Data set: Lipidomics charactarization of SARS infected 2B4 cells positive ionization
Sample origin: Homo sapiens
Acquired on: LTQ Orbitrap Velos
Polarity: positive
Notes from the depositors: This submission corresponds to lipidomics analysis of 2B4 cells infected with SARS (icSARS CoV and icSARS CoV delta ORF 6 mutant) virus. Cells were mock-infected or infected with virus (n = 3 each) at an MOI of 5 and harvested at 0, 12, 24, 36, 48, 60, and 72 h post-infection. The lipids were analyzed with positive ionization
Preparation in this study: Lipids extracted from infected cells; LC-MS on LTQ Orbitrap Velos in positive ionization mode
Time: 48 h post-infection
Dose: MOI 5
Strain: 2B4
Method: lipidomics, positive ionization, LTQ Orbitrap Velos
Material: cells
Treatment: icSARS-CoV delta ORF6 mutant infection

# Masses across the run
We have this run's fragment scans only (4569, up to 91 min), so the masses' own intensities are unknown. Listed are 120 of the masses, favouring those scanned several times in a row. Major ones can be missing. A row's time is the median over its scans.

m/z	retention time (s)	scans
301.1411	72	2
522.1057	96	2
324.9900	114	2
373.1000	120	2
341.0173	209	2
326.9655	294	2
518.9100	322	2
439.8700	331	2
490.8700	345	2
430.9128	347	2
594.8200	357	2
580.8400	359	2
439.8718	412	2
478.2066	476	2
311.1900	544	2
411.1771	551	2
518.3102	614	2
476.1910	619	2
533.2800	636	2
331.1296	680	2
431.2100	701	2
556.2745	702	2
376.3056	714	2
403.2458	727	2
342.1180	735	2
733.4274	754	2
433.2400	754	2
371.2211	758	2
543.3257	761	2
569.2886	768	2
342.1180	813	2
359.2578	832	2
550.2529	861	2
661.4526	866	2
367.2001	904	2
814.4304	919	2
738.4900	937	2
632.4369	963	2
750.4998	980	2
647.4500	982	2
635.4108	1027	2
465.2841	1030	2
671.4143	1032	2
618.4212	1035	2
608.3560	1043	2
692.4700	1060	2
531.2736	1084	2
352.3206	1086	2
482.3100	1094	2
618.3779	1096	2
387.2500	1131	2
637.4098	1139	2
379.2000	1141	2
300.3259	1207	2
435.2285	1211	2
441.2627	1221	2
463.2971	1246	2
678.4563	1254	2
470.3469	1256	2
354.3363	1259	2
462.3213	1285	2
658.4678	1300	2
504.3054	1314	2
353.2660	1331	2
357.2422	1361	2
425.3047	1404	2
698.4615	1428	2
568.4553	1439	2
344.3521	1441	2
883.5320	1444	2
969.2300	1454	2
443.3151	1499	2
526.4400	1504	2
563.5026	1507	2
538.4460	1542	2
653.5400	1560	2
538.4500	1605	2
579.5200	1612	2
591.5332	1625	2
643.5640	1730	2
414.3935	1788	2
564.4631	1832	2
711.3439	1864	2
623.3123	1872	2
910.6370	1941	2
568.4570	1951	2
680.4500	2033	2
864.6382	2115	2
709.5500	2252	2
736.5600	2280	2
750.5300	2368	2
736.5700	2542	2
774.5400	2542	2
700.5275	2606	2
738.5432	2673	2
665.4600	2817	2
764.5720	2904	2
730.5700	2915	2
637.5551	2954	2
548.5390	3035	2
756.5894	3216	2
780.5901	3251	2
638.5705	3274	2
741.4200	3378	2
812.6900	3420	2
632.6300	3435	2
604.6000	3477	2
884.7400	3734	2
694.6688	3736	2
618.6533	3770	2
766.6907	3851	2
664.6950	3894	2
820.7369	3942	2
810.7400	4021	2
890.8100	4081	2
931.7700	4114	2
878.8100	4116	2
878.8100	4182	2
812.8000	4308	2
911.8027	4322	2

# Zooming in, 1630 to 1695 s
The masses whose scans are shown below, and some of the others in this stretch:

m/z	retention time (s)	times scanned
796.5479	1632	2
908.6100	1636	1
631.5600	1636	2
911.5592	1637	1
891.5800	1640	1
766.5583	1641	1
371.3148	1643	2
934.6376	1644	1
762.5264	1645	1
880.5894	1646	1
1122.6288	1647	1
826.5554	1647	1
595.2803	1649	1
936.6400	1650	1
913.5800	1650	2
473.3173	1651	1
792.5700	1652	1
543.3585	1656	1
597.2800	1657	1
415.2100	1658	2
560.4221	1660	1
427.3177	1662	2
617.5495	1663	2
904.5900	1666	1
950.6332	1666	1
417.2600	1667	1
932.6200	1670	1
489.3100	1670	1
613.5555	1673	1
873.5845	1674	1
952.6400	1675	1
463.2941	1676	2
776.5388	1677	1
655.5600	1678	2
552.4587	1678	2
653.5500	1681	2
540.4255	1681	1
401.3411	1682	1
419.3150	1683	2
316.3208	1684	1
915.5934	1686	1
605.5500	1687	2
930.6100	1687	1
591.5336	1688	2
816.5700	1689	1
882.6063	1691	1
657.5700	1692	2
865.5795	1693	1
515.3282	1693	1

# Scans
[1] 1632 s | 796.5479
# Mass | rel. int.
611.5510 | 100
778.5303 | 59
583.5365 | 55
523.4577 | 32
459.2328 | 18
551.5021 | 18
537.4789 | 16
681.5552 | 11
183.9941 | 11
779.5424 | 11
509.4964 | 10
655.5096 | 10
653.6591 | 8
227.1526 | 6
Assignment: A weak lead: PC 36:5;O, C44H78NO9P, [M+H]+. A better scan would help confirm this. Estimated probability 0.69.
Peak formulas, by exact mass: 509.4964 = C36H63N+• | 551.5021 = C35H67O4+ | 611.5510 = C38H76O3P+ | 681.5552 = C41H78O5P+ | 779.5424 = C44H78NO8P+•

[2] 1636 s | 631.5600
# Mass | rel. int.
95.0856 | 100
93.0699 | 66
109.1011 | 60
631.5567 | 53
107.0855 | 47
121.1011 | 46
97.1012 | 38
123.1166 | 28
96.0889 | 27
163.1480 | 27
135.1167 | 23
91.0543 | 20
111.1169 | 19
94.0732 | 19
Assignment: By mass alone: 163.1480 C12H19+, 135.1167 C10H15+, 123.1166 C9H15+, 121.1011 C9H13+, 111.1169 C8H15+, 109.1011 C8H13+, 107.0855 C8H11+, 97.1012 C7H13+, 95.0856 C7H11+, 93.0699 C7H9+, 91.0543 C7H7+. Often a marker: 91.0543 (benzyl or tropylium); isomers are possible. Tentative formulas, best first: C36H75N2O6+ 0.13.

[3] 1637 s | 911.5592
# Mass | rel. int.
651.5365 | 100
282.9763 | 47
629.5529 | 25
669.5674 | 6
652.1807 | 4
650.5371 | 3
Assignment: Probably PI 38:3, C47H85O13P, as [M+Na]+. A better scan would help confirm this. Estimated probability 0.72.
Peak formulas, by exact mass: 629.5529 = C41H73O4+ | 651.5365 = C43H71O4+ | 669.5674 = C40H77O7+

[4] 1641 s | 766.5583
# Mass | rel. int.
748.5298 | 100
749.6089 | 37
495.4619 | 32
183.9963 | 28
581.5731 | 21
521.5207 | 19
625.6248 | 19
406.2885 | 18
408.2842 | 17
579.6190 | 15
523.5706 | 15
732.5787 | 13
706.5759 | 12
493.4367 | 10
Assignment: Ion formula probably C40H81NO10P+.

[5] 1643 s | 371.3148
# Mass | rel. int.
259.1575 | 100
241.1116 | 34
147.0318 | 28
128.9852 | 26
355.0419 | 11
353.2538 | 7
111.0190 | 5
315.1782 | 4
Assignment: Composition C22H43O4+; not identified further. A better scan would help confirm this. Much of the strong signal is not assigned to this ion.

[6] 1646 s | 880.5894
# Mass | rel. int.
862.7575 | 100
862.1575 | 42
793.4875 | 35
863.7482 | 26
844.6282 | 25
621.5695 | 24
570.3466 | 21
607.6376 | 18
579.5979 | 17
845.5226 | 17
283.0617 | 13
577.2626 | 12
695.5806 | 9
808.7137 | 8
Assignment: Ion formula probably C45H87NO13P+. Much of the strong signal is not assigned to this ion.

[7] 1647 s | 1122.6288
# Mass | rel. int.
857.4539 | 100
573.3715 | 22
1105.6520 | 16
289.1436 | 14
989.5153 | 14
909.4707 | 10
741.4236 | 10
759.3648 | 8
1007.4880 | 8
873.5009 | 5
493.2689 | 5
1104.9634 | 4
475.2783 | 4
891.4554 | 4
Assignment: Ion formula probably C53H88N9O17+. Estimated probability 0.55.
Peak formulas, by exact mass: 909.4707 = C44H69N4O16+ | 989.5153 = C47H73N8O15+ | 1007.4880 = C46H71N8O17+

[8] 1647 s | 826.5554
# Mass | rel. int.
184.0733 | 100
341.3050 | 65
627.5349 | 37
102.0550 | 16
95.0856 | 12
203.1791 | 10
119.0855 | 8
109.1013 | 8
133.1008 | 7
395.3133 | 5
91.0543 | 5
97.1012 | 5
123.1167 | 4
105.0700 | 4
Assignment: Ion formula probably C45H81NO10P+. A better scan would help confirm this. Estimated probability 0.73.
Ranked candidates for C45H80NO10P [M+H]+: CCCCCC=CCC=CCC=CCC=CCCCC(=O)OC(COC(=O)CCCCCCCCCCCCCCCCC)COP(=O)(O)OCCNCC(=O)O (15%) | something else (85%)
Peak formulas, by exact mass: 91.0543 = C7H7+ | 95.0856 = C7H11+ | 97.1012 = C7H13+ | 102.0550 = C4H8NO2+ | 105.0700 = C8H9+ | 109.1013 = C8H13+ | 119.0855 = C9H11+ | 123.1167 = C9H15+ | 133.1008 = C10H13+ | 184.0733 = C5H15NO4P+ | 203.1791 = C15H23+ | 341.3050 = C21H41O3+ | 627.5349 = C41H71O4+

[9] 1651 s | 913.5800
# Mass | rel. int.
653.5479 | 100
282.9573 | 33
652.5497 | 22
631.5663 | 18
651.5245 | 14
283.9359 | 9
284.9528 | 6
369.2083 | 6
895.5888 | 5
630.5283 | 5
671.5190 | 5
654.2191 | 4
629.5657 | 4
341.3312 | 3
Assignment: C47H87NaO13P+; most likely C47H87O13P as [M+Na]+. No structure assigned. A better scan would help confirm this. Estimated probability 0.76.

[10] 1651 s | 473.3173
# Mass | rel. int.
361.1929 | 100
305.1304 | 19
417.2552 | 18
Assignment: Ion formula probably C29H46O3P+. Estimated probability 0.72. Class: Benzene and substituted derivatives.
Peak formulas, by exact mass: 305.1304 = C17H22O3P+ | 361.1929 = C21H30O3P+ | 417.2552 = C25H38O3P+ (loss of C4H8)

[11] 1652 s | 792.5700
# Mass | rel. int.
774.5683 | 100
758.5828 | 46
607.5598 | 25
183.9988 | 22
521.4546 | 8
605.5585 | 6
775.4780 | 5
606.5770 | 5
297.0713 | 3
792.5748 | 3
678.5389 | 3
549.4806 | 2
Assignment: Ion formula probably C42H83NO10P+. A better scan would help confirm this.

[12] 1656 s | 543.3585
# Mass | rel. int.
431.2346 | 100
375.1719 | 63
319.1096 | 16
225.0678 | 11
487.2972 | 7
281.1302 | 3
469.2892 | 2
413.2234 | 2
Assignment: C33H52O4P+; most likely C33H51O4P as [M+H]+. No structure assigned. Estimated probability 0.88.
Peak formulas, by exact mass: 225.0678 = C11H14O3P+ | 319.1096 = C17H20O4P+ | 375.1719 = C21H28O4P+ | 431.2346 = C25H36O4P+ | 487.2972 = C29H44O4P+ (loss of C4H8)

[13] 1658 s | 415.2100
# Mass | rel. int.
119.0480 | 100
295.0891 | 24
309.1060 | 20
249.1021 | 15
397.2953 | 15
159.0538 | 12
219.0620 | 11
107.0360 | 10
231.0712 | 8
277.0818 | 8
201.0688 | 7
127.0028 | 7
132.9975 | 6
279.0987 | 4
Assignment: Composition C24H31O6+; not identified further. A better scan would help confirm this.

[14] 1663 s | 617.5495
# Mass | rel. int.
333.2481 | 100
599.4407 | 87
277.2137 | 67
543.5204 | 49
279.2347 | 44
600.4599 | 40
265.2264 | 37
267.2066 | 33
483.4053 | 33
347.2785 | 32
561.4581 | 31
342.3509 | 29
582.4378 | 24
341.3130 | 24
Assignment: Ion formula probably C40H73O4+. Much of the strong signal is not assigned to this ion.

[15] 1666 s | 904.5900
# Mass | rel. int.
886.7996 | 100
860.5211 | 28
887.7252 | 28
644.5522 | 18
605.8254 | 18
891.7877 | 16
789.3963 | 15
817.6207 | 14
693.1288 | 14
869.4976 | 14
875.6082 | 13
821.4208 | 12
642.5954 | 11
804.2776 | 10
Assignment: Ion formula probably C47H87NO13P+. Much of the strong signal is not assigned to this ion.

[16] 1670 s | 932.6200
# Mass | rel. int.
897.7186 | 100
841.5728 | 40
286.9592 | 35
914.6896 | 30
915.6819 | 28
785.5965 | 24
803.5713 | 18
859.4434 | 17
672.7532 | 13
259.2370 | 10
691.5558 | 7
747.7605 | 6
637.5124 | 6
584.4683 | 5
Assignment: Ion formula probably C49H91NO13P+. Much of the strong signal is not assigned to this ion.

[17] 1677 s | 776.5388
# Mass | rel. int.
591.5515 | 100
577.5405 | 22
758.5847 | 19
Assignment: Ion formula probably C41H79NO10P+. A better scan would help confirm this. Estimated probability 0.63.

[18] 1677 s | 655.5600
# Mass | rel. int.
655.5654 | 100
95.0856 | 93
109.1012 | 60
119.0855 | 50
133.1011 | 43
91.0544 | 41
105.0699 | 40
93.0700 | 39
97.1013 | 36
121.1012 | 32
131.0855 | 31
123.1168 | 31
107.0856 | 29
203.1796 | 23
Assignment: By mass alone: 133.1011 C10H13+, 131.0855 C10H11+, 123.1168 C9H15+, 121.1012 C9H13+, 119.0855 C9H11+, 109.1012 C8H13+, 107.0856 C8H11+, 105.0699 C8H9+, 97.1013 C7H13+, 95.0856 C7H11+, 93.0700 C7H9+, 91.0544 C7H7+. Often a marker: 91.0544 (benzyl or tropylium); isomers are possible. Tentative formulas, best first: C38H75N2O6+ 0.47.

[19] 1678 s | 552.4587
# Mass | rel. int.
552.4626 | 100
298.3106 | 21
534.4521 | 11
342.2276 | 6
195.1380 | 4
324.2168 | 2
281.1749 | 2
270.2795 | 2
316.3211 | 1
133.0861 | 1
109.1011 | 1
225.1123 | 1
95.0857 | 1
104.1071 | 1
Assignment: By mass alone: 133.0861 C6H13O3+. Tentative formulas, best first: C33H62NO5+ 0.50.

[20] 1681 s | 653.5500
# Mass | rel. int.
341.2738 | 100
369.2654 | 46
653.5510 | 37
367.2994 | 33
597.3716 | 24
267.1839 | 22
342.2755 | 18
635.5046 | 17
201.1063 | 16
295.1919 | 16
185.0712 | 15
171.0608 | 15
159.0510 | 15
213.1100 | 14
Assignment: Composition C43H73O4+; not identified further. A better scan would help confirm this. Much of the strong signal is not assigned to this ion.

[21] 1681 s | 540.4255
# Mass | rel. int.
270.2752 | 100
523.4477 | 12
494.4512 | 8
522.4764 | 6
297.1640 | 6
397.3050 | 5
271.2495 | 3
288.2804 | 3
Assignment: Ion formula probably C31H58NO6+. A better scan would help confirm this. Much of the strong signal is not assigned to this ion.

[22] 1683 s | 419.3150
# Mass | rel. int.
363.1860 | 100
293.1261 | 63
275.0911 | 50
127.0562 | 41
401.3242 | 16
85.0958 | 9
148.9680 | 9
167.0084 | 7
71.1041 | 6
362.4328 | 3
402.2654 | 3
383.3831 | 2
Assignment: Composition C26H43O4+; not identified further. A better scan would help confirm this. Much of the strong signal is not assigned to this ion.

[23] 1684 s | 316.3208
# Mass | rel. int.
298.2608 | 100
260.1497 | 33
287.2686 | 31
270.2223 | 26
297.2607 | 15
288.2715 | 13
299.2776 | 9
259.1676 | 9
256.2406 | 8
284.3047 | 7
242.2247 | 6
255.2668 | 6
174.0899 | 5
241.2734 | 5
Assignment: Ion formula probably C19H42NO2+. Much of the strong signal is not assigned to this ion.

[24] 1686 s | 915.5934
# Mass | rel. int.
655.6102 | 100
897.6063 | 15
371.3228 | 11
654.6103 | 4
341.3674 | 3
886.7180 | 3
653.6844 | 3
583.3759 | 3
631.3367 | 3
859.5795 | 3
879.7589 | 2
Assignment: Ion formula probably C49H88O13P+. A better scan would help confirm this.

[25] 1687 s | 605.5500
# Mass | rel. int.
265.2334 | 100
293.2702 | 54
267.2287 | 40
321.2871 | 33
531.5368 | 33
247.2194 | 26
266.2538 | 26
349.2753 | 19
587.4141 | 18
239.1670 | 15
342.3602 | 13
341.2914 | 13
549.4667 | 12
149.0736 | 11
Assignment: Composition C39H73O4+; not identified further. A better scan would help confirm this. Much of the strong signal is not assigned to this ion.

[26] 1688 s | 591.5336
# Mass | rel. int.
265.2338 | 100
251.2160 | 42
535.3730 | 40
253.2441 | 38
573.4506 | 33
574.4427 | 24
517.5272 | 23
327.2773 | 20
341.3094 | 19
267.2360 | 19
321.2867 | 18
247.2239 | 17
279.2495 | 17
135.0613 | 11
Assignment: Composition C38H71O4+; not identified further. A better scan would help confirm this. Much of the strong signal is not assigned to this ion.

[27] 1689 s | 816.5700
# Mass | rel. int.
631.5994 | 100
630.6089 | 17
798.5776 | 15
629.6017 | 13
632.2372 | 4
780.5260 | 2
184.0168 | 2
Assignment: A weak lead: PS 38:2, C44H82NO10P, [M+H]+. A better scan would help confirm this. Estimated probability 0.69.
Peak formulas, by exact mass: 631.5994 = C42H79O3+

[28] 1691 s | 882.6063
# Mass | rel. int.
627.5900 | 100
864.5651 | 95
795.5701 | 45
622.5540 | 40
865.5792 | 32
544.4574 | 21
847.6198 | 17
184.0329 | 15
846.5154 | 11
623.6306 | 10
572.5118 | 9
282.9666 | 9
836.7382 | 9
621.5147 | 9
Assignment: Ion formula probably C45H89NO13P+. Another ion of the same compound would help confirm this. Estimated probability 0.81.
Peak formulas, by exact mass: 544.4574 = C31H62NO6+ | 623.6306 = C41H83O3+ | 627.5900 = C39H79O5+ | 865.5792 = C45H86O13P+ (loss of NH3)

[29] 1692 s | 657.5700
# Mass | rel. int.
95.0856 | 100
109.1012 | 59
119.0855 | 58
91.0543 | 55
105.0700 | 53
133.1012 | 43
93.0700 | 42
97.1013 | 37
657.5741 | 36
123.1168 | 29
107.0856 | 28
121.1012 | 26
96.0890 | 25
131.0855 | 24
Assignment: By mass alone: 133.1012 C10H13+, 131.0855 C10H11+, 123.1168 C9H15+, 121.1012 C9H13+, 119.0855 C9H11+, 109.1012 C8H13+, 107.0856 C8H11+, 105.0700 C8H9+, 97.1013 C7H13+, 95.0856 C7H11+, 93.0700 C7H9+, 91.0543 C7H7+. Often a marker: 91.0543 (benzyl or tropylium); isomers are possible. Tentative formulas, best first: C45H73N2O+ 0.09.

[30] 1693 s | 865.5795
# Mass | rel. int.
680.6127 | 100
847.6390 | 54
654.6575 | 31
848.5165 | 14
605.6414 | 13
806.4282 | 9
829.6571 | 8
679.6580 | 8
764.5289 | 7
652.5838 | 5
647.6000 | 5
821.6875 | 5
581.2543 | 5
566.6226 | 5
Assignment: Ion formula probably C45H86O13P+. Another ion of the same compound would help confirm this.

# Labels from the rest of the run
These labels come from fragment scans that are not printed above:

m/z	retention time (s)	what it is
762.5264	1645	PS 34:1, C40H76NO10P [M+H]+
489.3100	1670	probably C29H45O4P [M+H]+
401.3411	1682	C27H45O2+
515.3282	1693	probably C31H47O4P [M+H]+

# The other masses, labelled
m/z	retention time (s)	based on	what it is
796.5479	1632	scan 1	tentatively PC 36:5;O, C44H78NO9P [M+H]+
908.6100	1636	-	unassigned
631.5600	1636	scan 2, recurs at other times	unassigned (perhaps background, or a peak's tail)
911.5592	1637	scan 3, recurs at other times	likely PI 38:3, C47H85O13P [M+Na]+ (perhaps background, or a peak's tail)
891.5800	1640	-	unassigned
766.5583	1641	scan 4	tentatively C40H81NO10P+
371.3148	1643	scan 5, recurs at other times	probably C22H43O4+ (the spectrum may be mixed) (perhaps background, or a peak's tail)
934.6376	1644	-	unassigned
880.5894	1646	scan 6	tentatively C45H87NO13P+ (the spectrum may be mixed)
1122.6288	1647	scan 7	tentatively C53H88N9O17+
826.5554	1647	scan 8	tentatively C45H81NO10P+
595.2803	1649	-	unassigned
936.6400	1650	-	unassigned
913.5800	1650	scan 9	probably C47H87O13P [M+Na]+
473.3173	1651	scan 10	tentatively C29H46O3P+
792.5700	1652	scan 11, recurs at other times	tentatively C42H83NO10P+ (perhaps background, or a peak's tail)
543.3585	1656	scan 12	probably C33H51O4P [M+H]+
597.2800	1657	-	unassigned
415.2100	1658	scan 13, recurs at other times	probably C24H31O6+ (perhaps background, or a peak's tail)
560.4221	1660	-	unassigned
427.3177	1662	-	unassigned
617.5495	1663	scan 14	tentatively C40H73O4+ (the spectrum may be mixed)
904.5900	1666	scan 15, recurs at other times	tentatively C47H87NO13P+ (the spectrum may be mixed) (perhaps background, or a peak's tail)
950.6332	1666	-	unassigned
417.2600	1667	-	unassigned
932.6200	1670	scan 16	tentatively C49H91NO13P+ (the spectrum may be mixed)
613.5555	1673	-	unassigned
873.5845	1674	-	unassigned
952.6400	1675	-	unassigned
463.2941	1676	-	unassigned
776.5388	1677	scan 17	tentatively C41H79NO10P+
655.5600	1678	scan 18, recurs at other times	unassigned (perhaps background, or a peak's tail)
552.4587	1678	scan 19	unassigned
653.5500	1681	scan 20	probably C43H73O4+ (the spectrum may be mixed)
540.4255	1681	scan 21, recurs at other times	tentatively C31H58NO6+ (the spectrum may be mixed) (perhaps background, or a peak's tail)
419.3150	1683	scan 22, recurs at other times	probably C26H43O4+ (the spectrum may be mixed) (perhaps background, or a peak's tail)
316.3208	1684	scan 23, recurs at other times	tentatively C19H42NO2+ (the spectrum may be mixed) (perhaps background, or a peak's tail)
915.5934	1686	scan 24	tentatively C49H88O13P+
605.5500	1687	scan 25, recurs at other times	probably C39H73O4+ (the spectrum may be mixed) (perhaps background, or a peak's tail)
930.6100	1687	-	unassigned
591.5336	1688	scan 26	probably C38H71O4+ (the spectrum may be mixed)
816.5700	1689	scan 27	tentatively PS 38:2, C44H82NO10P [M+H]+
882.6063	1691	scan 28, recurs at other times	tentatively C45H89NO13P+ (perhaps background, or a peak's tail)
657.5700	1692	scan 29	unassigned
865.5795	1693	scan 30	tentatively C45H86O13P+